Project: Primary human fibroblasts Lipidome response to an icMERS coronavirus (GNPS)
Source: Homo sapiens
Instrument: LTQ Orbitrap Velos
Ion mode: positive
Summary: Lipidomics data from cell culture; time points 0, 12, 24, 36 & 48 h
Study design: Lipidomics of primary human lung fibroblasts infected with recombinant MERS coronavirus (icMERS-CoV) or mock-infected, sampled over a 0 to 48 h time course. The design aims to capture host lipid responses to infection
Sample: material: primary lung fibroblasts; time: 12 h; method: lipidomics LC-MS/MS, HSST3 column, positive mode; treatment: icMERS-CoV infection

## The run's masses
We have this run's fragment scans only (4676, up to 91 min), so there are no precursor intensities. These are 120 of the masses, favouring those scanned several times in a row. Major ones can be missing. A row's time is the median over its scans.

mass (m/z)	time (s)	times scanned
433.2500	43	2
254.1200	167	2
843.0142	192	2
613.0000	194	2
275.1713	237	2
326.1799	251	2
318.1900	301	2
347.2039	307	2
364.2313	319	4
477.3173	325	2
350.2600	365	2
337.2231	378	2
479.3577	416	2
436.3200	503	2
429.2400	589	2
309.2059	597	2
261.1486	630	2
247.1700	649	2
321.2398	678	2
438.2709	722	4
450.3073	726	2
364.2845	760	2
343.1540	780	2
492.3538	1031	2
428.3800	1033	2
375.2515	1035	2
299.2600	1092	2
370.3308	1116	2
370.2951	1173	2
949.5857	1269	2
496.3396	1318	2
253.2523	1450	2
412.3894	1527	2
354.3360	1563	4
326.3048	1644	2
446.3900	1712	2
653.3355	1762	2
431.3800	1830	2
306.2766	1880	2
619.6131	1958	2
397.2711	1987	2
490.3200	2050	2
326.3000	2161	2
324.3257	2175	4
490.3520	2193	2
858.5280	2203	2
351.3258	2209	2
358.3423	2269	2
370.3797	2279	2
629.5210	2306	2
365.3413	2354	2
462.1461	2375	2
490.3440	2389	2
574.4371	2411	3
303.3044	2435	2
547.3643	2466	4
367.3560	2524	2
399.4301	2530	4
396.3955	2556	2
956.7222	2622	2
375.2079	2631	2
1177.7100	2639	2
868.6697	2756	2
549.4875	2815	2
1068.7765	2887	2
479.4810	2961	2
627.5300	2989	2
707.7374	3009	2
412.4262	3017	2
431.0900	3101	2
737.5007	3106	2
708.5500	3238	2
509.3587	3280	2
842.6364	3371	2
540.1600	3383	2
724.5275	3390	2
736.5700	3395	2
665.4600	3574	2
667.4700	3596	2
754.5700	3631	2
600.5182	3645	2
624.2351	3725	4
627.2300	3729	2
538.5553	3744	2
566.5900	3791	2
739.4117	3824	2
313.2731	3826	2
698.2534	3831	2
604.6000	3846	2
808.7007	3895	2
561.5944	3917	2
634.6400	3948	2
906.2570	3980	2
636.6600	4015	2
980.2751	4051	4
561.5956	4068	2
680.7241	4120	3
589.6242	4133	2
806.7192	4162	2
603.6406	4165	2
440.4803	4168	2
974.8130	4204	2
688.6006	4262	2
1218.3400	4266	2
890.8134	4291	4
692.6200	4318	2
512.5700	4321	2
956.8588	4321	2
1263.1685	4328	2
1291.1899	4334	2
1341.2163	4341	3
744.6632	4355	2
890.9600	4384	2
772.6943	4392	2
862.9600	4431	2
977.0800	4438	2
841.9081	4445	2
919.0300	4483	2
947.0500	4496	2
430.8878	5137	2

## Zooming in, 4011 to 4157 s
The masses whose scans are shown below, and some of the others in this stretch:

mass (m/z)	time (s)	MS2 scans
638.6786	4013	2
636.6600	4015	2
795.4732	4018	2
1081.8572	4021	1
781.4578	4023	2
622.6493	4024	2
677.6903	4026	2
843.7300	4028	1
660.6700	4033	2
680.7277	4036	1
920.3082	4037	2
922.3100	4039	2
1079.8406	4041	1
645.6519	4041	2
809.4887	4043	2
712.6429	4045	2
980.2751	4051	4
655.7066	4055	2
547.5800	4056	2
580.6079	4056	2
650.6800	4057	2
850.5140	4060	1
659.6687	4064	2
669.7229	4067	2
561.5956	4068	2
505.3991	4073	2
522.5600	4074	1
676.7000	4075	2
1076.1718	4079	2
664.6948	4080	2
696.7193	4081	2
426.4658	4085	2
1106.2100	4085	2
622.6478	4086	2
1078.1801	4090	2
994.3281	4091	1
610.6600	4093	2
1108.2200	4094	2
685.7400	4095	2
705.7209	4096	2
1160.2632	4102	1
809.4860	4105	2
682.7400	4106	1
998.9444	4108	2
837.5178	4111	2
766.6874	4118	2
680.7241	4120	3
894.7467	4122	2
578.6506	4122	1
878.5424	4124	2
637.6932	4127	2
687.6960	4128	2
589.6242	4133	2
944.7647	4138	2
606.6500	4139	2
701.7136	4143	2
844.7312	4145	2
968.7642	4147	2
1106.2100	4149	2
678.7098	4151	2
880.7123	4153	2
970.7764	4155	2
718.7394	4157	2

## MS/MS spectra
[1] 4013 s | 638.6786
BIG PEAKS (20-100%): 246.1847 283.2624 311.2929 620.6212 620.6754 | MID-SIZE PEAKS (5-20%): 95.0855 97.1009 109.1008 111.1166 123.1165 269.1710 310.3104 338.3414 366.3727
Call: Ion formula probably C42H88NO2+. This scan alone may not settle the call.
Peaks:
95.0855 C7H11+
97.1009 C7H13+
109.1008 C8H13+
111.1166 C8H15+
123.1165 C9H15+
283.2624 C18H35O2+
310.3104 C20H40NO+
311.2929 C20H39O2+
338.3414 C22H44NO+

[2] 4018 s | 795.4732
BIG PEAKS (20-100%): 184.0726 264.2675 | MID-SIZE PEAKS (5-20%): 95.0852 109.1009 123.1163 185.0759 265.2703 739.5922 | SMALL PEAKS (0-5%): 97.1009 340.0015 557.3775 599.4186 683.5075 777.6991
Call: Low-mass fragments fit 123.1163 C9H15+, 109.1009 C8H13+, 95.0852 C7H11+. Formula: undetermined. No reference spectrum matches.

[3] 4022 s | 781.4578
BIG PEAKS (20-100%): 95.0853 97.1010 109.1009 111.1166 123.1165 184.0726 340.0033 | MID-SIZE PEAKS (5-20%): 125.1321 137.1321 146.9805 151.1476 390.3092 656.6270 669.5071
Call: Low-mass fragments fit 151.1476 C11H19+, 137.1321 C10H17+, 125.1321 C9H17+, 123.1165 C9H15+, 111.1166 C8H15+, 109.1009 C8H13+, 97.1010 C7H13+, 95.0853 C7H11+. Formula: undetermined. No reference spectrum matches.

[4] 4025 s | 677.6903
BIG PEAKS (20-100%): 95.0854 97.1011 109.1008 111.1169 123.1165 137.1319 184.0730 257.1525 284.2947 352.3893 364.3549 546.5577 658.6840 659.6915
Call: Low-mass fragments fit 137.1319 C10H17+, 123.1165 C9H15+, 111.1169 C8H15+, 109.1008 C8H13+, 97.1011 C7H13+, 95.0854 C7H11+. Formula: undetermined. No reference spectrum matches.

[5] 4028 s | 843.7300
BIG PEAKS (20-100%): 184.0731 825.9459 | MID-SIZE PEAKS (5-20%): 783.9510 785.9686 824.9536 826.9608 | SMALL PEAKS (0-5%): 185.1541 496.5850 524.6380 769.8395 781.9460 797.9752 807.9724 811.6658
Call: SM 44:1;O2, C49H99N2O6P, [M+H]+; sphingomyelin by its class-specific fragments.
Peaks:
184.0731 C5H15NO4P+

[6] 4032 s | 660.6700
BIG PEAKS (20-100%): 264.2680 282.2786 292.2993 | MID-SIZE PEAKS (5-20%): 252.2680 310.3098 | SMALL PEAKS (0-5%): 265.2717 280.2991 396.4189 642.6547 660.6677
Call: C44H86NO2+; most likely C44H87NO3 as [M+H-H2O]+. No structure assigned.
Peaks:
252.2680 C17H34N+
264.2680 C18H34N+
282.2786 C18H36NO+
292.2993 C20H38N+
310.3098 C20H40NO+
660.6677 precursor

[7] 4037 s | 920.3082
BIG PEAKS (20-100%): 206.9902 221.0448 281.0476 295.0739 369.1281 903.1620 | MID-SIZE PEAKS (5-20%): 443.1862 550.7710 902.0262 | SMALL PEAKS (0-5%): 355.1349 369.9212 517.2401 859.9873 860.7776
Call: Likely siloxane background ion. This scan alone may not settle the call.

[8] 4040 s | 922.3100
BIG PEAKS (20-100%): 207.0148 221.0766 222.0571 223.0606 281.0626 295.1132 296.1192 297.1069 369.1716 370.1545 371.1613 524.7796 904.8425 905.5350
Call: Likely siloxane background ion. This scan alone may not settle the call.

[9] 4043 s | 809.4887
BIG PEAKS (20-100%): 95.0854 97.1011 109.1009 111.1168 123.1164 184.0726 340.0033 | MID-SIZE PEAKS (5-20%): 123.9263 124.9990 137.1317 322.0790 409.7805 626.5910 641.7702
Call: Low-mass fragments fit 137.1317 C10H17+, 123.1164 C9H15+, 111.1168 C8H15+, 109.1009 C8H13+, 97.1011 C7H13+, 95.0854 C7H11+. Formula: undetermined. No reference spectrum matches.

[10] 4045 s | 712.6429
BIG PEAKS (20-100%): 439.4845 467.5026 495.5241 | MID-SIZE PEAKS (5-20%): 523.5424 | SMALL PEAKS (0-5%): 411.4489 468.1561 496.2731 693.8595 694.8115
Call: Ion formula C43H86NO6+; adduct and structure open. This scan alone may not settle the call.
Peaks:
439.4845 C30H63O+
523.5424 C35H71O2+

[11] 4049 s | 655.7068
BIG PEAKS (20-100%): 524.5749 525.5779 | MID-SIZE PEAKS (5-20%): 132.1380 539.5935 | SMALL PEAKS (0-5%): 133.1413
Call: Likely inorganic or metal-containing ion.

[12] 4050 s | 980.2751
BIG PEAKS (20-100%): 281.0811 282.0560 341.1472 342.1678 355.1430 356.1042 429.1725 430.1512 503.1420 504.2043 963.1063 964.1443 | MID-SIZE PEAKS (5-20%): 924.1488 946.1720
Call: Likely siloxane background ion. This scan alone may not settle the call.

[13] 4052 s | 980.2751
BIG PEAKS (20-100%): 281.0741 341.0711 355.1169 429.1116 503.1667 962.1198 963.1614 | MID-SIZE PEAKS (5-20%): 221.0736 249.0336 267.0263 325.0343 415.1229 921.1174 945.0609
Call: Likely siloxane background ion. This scan alone may not settle the call.

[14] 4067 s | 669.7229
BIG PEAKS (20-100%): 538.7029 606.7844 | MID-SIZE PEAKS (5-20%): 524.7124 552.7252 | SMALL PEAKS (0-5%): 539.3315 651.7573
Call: Likely inorganic or metal-containing ion. This scan alone may not settle the call.

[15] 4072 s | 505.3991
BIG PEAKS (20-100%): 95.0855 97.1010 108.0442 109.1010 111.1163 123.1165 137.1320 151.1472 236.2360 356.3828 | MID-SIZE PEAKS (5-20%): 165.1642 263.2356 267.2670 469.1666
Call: Tentative formulas, best first: C30H53N2O4+ 0.67. The first would be C30H52N2O4 as [M+H]+. Under C30H53N2O4+: fragments: 267.2670 C18H35O+, 263.2356 C18H31O+, 236.2360 C16H30N+, 165.1642 C12H21+, 151.1472 C11H19+, 137.1320 C10H17+, 123.1165 C9H15+, 111.1163 C8H15+, 109.1010 C8H13+, 108.0442 C6H6NO+, 97.1010 C7H13+, 95.0855 C7H11+. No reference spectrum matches.

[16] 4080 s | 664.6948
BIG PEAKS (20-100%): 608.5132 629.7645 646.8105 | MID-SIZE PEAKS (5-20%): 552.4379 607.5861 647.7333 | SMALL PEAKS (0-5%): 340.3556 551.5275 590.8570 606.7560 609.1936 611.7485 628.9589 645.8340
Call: Ion formula probably C44H90NO2+. This scan alone may not settle the call. Much of the strong signal is not assigned to this ion.

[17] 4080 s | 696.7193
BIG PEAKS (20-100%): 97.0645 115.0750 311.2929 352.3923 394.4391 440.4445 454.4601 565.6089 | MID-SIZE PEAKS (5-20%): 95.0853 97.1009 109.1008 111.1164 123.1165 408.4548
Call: Tentative formulas, best first: C45H94NO3+ 0.69. The first would be C45H93NO3 as [M+H]+. Under C45H94NO3+: assigned product ions: 454.4601 C29H60NO2+, 440.4445 C28H58NO2+, 408.4548 C28H58N+, 394.4391 C27H56N+, 352.3923 C24H50N+, 311.2929 C20H39O2+, 123.1165 C9H15+, 115.0750 C6H11O2+, 111.1164 C8H15+, 109.1008 C8H13+, 97.1009 C7H13+, 97.0645 C6H9O+, 95.0853 C7H11+. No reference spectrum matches.

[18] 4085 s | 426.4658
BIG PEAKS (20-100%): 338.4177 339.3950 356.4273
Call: Ion formula C28H60NO+; adduct and structure open. This scan alone may not settle the call. Much of the strong signal is not assigned to this ion.

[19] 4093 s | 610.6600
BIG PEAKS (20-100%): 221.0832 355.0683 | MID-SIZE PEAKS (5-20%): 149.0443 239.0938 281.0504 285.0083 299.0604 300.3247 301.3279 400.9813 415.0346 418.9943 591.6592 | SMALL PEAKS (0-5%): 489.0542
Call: Likely siloxane background ion.

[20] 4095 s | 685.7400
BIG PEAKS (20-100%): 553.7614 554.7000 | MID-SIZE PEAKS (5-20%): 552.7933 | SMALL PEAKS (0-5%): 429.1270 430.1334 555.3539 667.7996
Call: Likely inorganic or metal-containing ion. This scan alone may not settle the call.

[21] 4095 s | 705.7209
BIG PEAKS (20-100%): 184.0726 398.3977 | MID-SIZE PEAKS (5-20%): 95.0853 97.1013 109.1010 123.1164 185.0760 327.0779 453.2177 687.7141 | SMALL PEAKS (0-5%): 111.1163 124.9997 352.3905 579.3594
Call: Low-mass fragments fit 123.1164 C9H15+, 109.1010 C8H13+, 97.1013 C7H13+, 95.0853 C7H11+. Formula: undetermined. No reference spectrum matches.

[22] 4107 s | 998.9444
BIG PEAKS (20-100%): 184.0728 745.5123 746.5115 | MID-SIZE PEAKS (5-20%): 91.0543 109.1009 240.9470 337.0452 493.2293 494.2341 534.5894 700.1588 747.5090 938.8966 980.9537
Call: Low-mass fragments fit 109.1009 C8H13+, 91.0543 C7H7+. Formula: undetermined. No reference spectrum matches.

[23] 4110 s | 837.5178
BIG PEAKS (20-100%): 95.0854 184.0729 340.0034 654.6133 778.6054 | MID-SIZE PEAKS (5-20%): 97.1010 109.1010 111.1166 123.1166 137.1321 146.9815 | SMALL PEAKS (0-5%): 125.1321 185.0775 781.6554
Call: Low-mass fragments fit 137.1321 C10H17+, 123.1166 C9H15+, 111.1166 C8H15+, 109.1010 C8H13+, 97.1010 C7H13+, 95.0854 C7H11+. Formula: undetermined. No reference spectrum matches.

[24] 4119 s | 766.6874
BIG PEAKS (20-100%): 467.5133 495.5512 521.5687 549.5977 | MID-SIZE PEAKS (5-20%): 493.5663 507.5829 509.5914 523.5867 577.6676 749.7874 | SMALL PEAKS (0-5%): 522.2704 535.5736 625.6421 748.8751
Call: Ion formula C47H92NO6+; adduct and structure open. This scan alone may not settle the call.

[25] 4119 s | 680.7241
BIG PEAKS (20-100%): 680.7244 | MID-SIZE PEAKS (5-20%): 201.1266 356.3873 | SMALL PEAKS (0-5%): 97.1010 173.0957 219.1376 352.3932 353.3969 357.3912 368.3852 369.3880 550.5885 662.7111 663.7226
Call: Neutral losses: H2O to 662.7111. Low-mass fragments fit 97.1010 C7H13+. Formula: undetermined. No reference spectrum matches.

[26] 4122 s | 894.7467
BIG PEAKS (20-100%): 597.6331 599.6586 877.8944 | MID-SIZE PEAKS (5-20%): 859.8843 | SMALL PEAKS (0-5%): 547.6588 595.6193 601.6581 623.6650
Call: Ion formula probably C57H100NO6+. This scan alone may not settle the call. Much of the strong signal is not assigned to this ion.

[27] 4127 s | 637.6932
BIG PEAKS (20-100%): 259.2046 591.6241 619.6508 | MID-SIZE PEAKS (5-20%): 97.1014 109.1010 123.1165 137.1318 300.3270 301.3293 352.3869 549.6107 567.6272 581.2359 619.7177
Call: Low-mass fragments fit 137.1318 C10H17+, 123.1165 C9H15+, 109.1010 C8H13+, 97.1014 C7H13+. Formula: undetermined. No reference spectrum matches.

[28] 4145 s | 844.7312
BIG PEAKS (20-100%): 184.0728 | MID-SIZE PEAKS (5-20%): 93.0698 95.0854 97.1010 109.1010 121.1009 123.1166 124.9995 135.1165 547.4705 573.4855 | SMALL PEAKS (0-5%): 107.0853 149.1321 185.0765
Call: [M+NH4]+ of TG 50:4, C53H94O6; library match, given at the level the spectrum supports. Sum composition; the individual chains are not resolved.
Peaks:
93.0698 C7H9+
95.0854 C7H11+
97.1010 C7H13+
107.0853 C8H11+
109.1010 C8H13+
121.1009 C9H13+
123.1166 C9H15+
135.1165 C10H15+
149.1321 C11H17+
547.4705 C35H63O4+
573.4855 C37H65O4+

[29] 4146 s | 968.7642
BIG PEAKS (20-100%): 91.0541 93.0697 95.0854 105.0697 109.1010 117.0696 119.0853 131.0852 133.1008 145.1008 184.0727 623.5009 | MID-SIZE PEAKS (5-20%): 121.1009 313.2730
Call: [M+NH4]+ of TG 60:12, C63H98O6 (rule-based lipid annotation).
Peaks:
91.0541 C7H7+
93.0697 C7H9+
95.0854 C7H11+
105.0697 C8H9+
109.1010 C8H13+
117.0696 C9H9+
119.0853 C9H11+
121.1009 C9H13+
131.0852 C10H11+
133.1008 C10H13+
145.1008 C11H13+
313.2730 C19H37O3+
623.5009 C41H67O4+

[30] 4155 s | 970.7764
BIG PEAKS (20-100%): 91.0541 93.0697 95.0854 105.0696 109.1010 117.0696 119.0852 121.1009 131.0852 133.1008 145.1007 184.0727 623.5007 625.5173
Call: Ion C63H104NO6+; neutral C63H100O6, RDBE 14; structure open.
Peaks:
91.0541 C7H7+
93.0697 C7H9+
95.0854 C7H11+
105.0696 C8H9+
109.1010 C8H13+
117.0696 C9H9+
119.0852 C9H11+
121.1009 C9H13+
131.0852 C10H11+
133.1008 C10H13+
145.1007 C11H13+
623.5007 C41H67O4+
625.5173 C41H69O4+

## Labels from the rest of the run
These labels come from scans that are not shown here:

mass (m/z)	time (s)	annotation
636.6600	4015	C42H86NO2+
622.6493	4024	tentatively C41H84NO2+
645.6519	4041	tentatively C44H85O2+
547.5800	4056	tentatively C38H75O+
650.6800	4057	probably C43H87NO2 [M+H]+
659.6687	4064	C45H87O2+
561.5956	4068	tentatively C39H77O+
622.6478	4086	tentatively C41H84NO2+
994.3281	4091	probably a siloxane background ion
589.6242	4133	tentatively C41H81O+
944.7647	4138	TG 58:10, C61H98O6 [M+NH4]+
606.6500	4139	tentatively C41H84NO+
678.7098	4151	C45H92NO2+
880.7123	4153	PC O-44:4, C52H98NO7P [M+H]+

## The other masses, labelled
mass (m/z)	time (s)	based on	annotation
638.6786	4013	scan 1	tentatively C42H88NO2+
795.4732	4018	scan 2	not assigned
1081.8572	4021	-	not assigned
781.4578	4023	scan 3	not assigned
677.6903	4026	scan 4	not assigned
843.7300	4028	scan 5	SM 44:1;O2, C49H99N2O6P [M+H]+
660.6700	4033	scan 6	probably C44H87NO3 [M+H-H2O]+
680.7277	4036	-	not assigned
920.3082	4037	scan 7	probably a siloxane background ion
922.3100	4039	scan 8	probably a siloxane background ion
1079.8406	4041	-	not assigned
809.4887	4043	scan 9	not assigned
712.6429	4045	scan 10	probably C43H86NO6+
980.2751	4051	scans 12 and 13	probably a siloxane background ion
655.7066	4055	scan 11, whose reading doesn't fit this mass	not assigned
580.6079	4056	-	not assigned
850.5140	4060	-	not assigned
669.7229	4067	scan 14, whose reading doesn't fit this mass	not assigned
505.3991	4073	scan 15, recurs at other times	not assigned (perhaps background, or a peak's tail)
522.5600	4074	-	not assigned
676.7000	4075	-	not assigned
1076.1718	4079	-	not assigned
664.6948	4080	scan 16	tentatively C44H90NO2+ (the spectrum may be mixed)
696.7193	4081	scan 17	not assigned
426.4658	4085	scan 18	probably C28H60NO+ (the spectrum may be mixed)
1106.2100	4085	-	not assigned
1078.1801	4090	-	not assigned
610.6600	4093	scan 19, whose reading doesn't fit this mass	not assigned
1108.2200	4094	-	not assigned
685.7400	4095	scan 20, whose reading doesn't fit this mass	not assigned
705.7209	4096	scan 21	not assigned
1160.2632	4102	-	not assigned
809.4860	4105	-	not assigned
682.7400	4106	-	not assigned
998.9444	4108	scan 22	not assigned
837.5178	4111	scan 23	not assigned
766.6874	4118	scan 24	probably C47H92NO6+
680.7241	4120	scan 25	not assigned
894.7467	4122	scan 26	tentatively C57H100NO6+ (the spectrum may be mixed)
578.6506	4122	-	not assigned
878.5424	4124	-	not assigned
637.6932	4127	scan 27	not assigned
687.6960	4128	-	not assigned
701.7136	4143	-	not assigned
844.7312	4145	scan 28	putatively TG 50:4, C53H94O6 [M+NH4]+
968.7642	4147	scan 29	TG 60:12, C63H98O6 [M+NH4]+
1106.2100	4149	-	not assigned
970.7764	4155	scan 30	C63H104NO6+
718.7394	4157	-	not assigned